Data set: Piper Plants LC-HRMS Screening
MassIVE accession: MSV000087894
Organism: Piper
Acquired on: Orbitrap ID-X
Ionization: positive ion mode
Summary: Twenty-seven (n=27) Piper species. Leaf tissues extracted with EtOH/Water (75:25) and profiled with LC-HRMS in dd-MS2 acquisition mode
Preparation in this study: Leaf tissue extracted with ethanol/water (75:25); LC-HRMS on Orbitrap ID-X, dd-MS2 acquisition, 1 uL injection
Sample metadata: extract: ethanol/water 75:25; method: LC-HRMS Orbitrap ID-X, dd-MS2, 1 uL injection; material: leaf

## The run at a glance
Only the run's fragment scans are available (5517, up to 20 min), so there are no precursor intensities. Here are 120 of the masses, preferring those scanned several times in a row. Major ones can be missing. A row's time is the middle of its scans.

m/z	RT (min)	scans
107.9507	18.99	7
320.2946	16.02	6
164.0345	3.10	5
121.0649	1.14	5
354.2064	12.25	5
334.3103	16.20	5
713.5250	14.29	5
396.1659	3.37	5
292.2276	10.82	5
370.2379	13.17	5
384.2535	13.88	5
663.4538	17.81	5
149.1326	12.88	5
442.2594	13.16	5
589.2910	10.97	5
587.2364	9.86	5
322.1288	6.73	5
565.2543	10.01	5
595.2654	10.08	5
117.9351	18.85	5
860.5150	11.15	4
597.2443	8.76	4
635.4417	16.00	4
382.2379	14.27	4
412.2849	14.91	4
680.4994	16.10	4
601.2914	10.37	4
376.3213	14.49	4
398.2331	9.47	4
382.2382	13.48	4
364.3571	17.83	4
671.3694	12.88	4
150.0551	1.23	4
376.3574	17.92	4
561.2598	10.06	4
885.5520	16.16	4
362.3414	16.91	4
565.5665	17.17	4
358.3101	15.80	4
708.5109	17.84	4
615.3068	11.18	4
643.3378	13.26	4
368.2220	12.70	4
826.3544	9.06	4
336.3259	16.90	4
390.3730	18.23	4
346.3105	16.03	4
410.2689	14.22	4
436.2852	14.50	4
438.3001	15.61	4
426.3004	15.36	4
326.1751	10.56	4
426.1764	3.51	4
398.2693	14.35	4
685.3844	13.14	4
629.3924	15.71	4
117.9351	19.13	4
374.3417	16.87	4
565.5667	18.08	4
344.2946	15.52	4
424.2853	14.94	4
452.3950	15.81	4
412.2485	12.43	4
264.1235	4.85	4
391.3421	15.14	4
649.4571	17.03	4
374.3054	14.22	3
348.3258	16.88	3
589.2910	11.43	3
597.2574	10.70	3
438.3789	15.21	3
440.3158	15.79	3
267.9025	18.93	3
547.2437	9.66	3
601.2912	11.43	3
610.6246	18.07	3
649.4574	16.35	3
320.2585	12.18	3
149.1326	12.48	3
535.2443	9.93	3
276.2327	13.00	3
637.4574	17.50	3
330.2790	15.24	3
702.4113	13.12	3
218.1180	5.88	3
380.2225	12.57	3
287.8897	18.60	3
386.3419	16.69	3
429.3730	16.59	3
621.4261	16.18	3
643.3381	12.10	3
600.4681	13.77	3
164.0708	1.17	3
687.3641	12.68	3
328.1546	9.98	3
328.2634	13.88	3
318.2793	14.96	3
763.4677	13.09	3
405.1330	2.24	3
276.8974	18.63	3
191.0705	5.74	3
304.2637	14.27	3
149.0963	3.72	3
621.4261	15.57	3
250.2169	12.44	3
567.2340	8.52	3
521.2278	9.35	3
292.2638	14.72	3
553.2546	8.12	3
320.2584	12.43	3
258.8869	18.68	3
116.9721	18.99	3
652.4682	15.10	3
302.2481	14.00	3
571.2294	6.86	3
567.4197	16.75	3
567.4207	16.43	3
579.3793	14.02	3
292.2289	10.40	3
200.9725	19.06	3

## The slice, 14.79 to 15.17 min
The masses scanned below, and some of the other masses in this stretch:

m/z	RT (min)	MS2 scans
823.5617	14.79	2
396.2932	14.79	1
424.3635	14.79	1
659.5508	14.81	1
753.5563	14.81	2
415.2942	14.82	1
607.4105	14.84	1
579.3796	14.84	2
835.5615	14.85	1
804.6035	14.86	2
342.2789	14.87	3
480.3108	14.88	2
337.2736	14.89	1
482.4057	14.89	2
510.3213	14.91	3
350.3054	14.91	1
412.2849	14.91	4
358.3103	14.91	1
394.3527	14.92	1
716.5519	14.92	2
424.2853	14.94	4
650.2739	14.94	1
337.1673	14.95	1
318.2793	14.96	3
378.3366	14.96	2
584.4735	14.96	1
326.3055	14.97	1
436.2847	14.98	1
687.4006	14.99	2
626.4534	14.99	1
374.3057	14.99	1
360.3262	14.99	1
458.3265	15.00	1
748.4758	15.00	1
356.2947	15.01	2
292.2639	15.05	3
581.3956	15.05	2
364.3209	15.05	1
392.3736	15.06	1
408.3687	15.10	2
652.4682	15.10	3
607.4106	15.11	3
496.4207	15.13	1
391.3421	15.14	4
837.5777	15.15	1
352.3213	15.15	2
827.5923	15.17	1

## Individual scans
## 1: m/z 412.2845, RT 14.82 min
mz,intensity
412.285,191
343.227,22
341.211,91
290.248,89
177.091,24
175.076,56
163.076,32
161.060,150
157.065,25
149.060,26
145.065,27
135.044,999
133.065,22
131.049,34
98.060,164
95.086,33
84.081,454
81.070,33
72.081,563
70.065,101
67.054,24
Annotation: Fragments: 135.044 C8H7O2+, 72.081 C4H10N+. Ion formula C26H38NO3+; adduct and structure open. (p = 1.00)

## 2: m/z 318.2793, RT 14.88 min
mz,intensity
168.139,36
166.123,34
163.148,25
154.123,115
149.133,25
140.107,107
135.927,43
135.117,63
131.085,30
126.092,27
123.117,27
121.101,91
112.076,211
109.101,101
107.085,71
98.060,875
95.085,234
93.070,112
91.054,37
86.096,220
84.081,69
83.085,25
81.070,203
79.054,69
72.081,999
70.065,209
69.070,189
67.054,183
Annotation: Assigned product ions: 98.060 C5H8NO+, 95.085 C7H11+, 86.096 C5H12N+, 72.081 C4H10N+. Ion formula C21H36NO+; adduct and structure open. (p = 1.00) Likely class: Piperidines.

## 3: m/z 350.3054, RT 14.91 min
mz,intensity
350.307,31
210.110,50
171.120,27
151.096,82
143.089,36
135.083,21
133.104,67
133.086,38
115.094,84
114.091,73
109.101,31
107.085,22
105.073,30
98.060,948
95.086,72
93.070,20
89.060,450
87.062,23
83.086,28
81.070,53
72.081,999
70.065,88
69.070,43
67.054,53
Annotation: Ion C22H40NO2+, likely [M+H]+ of C22H39NO2; structure open. (p = 0.95)

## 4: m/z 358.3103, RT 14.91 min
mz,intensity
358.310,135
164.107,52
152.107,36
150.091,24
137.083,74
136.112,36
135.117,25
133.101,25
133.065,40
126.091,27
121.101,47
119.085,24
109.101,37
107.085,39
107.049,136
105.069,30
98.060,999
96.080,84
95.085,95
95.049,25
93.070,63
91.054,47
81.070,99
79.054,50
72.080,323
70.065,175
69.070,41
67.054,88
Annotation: Fragments: 107.049 C7H7O+, 98.060 C5H8NO+, 72.080 C4H10N+, 70.065 C4H8N+. Probably FA 20:4 amide of pyrrolidine, C24H39NO, as [M+H]+. (p = 0.76)

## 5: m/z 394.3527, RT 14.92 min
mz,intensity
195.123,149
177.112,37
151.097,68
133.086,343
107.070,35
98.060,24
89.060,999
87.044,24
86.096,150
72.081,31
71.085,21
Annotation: Peaks explained: 195.123 C8H19O5+, 151.097 C6H15O4+. Ion C21H48NO5+, likely [M+NH4]+ of C21H44O5; structure open. (p = 0.95).
Candidates for C21H44O5 [M+NH4]+, with the chance of each: 0.13 2-[2-[2-(2-tridecoxyethoxy)ethoxy]ethoxy]ethanol, CCCCCCCCCCCCCOCCOCCOCCOCCO | 0.06 2-[2-[2-(2-tridecan-7-yloxyethoxy)ethoxy]ethoxy]ethanol, CCCCCCC(CCCCCC)OCCOCCOCCOCCO | 0.04 CCCCCCCCCCCC(C)OCCOCCOCCOCCO (in silico) | 0.77 not listed

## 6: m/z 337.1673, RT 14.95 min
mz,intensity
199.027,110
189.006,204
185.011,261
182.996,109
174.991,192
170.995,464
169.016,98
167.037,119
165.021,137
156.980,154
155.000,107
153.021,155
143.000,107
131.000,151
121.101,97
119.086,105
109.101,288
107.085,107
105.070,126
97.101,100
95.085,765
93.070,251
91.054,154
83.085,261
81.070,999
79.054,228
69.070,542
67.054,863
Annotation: Tentative formulas, best first: C18H26ClN2O2+ 0.24. Low-mass fragments fit 109.101 C8H13+, 95.085 C7H11+, 81.070 C6H9+, 69.070 C5H9+, 67.054 C5H7+.

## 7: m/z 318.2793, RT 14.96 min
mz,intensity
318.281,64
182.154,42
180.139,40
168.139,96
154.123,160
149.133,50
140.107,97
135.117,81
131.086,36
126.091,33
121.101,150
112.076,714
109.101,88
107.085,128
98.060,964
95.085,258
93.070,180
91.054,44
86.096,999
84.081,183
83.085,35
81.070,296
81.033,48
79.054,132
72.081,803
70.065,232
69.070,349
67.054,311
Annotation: Assigned product ions: 112.076 C6H10NO+, 98.060 C5H8NO+, 86.096 C5H12N+, 72.081 C4H10N+, 69.070 C5H9+, 67.054 C5H7+. Ion formula C21H36NO+; adduct and structure open. (p = 1.00)

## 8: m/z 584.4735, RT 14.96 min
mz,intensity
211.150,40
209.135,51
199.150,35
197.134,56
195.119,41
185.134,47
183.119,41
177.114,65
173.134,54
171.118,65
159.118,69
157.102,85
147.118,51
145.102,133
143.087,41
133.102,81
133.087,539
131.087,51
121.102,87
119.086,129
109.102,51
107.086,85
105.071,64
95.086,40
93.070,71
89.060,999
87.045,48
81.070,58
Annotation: Tentatively CCCCCCCCCCCCCCOCCOCCOCCOCCOCCOCCOCCOCCO or a related isomer (C30H62O9, [M+NH4]+). This scan alone may not settle the call. (p = 0.55)

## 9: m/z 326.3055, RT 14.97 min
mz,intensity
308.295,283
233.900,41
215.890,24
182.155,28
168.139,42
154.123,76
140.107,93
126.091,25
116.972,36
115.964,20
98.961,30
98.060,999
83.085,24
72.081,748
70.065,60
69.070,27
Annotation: Assigned product ions: 98.060 C5H8NO+, 72.081 C4H10N+. Ion C20H40NO2+, likely [M+H]+ of C20H39NO2; structure open. (p = 0.99).
Candidates for C20H39NO2 [M+H]+, with the chance of each: 0.48 16-hydroxy-1-pyrrolidin-1-ylhexadecan-1-one, O=C(CCCCCCCCCCCCCCCO)N1CCCC1 | 0.52 not listed

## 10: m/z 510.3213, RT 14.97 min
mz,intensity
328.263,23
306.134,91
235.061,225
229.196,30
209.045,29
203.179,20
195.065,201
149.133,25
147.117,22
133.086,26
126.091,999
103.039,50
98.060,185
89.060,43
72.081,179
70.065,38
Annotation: Tentative formulas, best first: C31H44NO5+ 0.75; C24H49NO8P+ 0.08. If C31H44NO5+: assigned ions: 306.134 C16H20NO5+, 235.061 C12H11O5+, 195.065 C10H11O4+, 126.091 C7H12NO+, 98.060 C5H8NO+, 72.081 C4H10N+.

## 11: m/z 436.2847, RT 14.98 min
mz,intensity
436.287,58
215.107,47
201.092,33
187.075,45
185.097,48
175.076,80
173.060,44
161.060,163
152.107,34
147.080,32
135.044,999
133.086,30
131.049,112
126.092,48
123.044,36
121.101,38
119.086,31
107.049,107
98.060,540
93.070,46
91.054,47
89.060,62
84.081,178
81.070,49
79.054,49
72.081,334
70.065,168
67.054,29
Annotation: Assigned product ions: 161.060 C10H9O2+, 135.044 C8H7O2+, 98.060 C5H8NO+, 84.081 C5H10N+, 72.081 C4H10N+, 70.065 C4H8N+. Ion C28H38NO3+, likely [M+H]+ of C28H37NO3; structure open. (p = 0.78)

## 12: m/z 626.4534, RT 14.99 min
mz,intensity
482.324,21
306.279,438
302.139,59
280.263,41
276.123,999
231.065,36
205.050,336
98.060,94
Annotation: Tentative formulas, best first: C37H60N3O5+ 0.48. Low-mass fragments fit 98.060 C5H8NO+.

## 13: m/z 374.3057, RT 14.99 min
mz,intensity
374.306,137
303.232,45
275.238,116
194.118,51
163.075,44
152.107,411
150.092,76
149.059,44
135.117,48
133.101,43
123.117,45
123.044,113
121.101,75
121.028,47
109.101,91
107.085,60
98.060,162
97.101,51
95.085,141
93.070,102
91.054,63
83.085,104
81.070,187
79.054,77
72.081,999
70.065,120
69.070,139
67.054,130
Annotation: Assigned ions: 152.107 C9H14NO+, 98.060 C5H8NO+, 95.085 C7H11+, 81.070 C6H9+, 72.081 C4H10N+, 69.070 C5H9+. Ion formula C24H40NO2+; adduct and structure open. (p = 1.00)

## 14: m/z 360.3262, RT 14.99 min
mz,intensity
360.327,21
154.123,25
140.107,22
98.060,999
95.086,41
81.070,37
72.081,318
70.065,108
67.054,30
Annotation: Fragments: 98.060 C5H8NO+, 72.081 C4H10N+. Ion formula C24H42NO+; adduct and structure open. (p = 0.95)

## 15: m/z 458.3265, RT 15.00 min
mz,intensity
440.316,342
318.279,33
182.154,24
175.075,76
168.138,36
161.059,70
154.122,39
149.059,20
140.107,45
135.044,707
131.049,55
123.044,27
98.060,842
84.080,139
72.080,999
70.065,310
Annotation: Assigned product ions: 98.060 C5H8NO+, 72.080 C4H10N+. Ion formula C28H44NO4+; adduct and structure open. (p = 0.99)

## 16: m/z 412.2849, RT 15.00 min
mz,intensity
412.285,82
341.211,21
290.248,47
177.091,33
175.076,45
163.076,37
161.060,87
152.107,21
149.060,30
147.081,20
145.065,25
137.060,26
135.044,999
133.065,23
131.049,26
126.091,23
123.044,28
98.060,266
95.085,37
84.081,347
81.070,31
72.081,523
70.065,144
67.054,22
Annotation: Fragment formulas: 161.060 C10H9O2+, 135.044 C8H7O2+, 98.060 C5H8NO+, 84.081 C5H10N+, 72.081 C4H10N+, 70.065 C4H8N+. Ion formula C26H38NO3+; adduct and structure open. (p = 1.00)

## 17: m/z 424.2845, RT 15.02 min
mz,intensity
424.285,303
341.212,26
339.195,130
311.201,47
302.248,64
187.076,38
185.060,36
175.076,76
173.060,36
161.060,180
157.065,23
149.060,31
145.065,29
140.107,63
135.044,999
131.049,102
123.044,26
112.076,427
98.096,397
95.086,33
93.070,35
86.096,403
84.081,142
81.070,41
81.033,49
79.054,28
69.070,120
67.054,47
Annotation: Assigned product ions: 135.044 C8H7O2+, 112.076 C6H10NO+. Level 3: related to the [M+H]+ ion of Piperchabamide c, O=C(C=CC=CCCCCCCC=Cc1ccc2c(c1)OCO2)N1CCCCC1, with +C2H4 (+28.0313 Da). Formula C27H37NO3, [M+H]+. Reads as C2H4 more (chain two carbons longer, or two methyls). The formula is firmer than the structure.

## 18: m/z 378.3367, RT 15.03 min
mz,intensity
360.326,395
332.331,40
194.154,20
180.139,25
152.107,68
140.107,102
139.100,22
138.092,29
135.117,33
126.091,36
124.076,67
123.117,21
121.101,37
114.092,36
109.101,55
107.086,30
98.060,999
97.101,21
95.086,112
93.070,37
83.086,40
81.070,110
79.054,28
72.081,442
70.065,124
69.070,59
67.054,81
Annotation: Assigned product ions: 360.326 C24H42NO+, 98.060 C5H8NO+, 72.081 C4H10N+. Ion C24H44NO2+, likely [M+H]+ of C24H43NO2; structure open. (p = 0.72)

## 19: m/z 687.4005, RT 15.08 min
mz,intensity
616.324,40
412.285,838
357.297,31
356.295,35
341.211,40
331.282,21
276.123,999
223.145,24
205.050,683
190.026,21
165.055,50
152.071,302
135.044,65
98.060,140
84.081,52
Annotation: Low-mass fragments fit 152.071 C8H10NO2+, 98.060 C5H8NO+, 84.081 C5H10N+.

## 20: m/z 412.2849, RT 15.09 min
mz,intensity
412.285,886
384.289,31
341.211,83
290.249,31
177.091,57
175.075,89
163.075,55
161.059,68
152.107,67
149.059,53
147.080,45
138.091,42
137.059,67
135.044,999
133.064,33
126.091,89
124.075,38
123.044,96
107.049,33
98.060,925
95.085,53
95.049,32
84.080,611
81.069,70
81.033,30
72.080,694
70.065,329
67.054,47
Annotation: Assigned product ions: 135.044 C8H7O2+, 123.044 C7H7O2+, 98.060 C5H8NO+, 84.080 C5H10N+, 72.080 C4H10N+, 70.065 C4H8N+. Ion formula C26H38NO3+; adduct and structure open. (p = 1.00) Likely class: Benzodioxoles.

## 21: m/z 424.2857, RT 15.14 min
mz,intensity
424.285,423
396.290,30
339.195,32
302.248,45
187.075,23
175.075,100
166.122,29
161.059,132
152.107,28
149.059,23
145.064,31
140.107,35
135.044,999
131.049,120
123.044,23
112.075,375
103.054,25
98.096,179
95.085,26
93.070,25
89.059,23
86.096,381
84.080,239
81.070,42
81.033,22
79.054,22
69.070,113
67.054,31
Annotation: Fragments: 135.044 C8H7O2+, 112.075 C6H10NO+, 86.096 C5H12N+, 84.080 C5H10N+. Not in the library, but it fragments like Piperchabamide c (O=C(C=CC=CCCCCCCC=Cc1ccc2c(c1)OCO2)N1CCCCC1) offset by +28.0313 = +C2H4. Ion C27H38NO3+, neutral C27H37NO3. Most simply C2H4 more (chain two carbons longer, or two methyls), position undetermined. The scaffold is a hypothesis.

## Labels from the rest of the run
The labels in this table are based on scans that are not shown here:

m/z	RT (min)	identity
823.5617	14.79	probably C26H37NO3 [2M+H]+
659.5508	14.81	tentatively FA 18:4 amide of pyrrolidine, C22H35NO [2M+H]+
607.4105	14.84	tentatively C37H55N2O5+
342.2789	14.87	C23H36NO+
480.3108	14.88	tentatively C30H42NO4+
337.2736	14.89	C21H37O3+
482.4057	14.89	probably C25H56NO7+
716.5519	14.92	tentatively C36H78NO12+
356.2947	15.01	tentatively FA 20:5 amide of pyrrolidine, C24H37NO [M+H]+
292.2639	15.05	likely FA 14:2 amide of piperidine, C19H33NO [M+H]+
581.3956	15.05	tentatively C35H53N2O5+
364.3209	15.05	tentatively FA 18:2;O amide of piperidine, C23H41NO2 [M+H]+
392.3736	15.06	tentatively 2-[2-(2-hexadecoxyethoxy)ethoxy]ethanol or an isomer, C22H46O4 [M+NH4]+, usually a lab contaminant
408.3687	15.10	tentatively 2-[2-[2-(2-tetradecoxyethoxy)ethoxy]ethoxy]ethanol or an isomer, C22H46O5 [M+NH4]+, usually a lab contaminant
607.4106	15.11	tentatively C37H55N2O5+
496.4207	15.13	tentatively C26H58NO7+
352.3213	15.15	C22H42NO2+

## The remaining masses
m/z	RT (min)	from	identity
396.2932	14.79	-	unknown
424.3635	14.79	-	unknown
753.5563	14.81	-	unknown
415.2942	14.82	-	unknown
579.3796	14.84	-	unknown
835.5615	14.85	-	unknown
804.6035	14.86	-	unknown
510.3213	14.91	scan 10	unknown
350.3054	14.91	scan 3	probably C22H39NO2 [M+H]+
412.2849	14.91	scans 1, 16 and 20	C26H38NO3+
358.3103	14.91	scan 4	likely FA 20:4 amide of pyrrolidine, C24H39NO [M+H]+
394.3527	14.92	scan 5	probably C21H44O5 [M+NH4]+
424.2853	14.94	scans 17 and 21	probably C27H37NO3 [M+H]+
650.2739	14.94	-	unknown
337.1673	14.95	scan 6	unknown
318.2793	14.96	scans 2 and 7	C21H36NO+
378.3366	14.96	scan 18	probably C24H43NO2 [M+H]+
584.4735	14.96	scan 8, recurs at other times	tentatively CCCCCCCCCCCCCCOCCOCCOCCOCCOCCOCCOCCOCCO or an isomer, C30H62O9 [M+NH4]+, usually a lab contaminant (perhaps background, or a peak's tail)
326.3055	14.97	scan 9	probably C20H39NO2 [M+H]+
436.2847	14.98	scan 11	probably C28H37NO3 [M+H]+
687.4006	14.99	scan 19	unknown
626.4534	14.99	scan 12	unknown
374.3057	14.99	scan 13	C24H40NO2+
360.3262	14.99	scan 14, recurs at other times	C24H42NO+ (perhaps background, or a peak's tail)
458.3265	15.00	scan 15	C28H44NO4+
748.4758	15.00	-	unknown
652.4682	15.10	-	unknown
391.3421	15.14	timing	probably [M+H]+ of the molecule that gives 408.3687 (C22H46O5), usually a lab contaminant
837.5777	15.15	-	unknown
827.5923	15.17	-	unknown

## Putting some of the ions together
- At 15.10 min, 2 masses probably come from one molecule, tentatively 2-[2-[2-(2-tetradecoxyethoxy)ethoxy]ethoxy]ethanol or an isomer (C22H46O5), usually a lab contaminant: 408.3687 [M+NH4]+ and 391.3421 [M+H]+.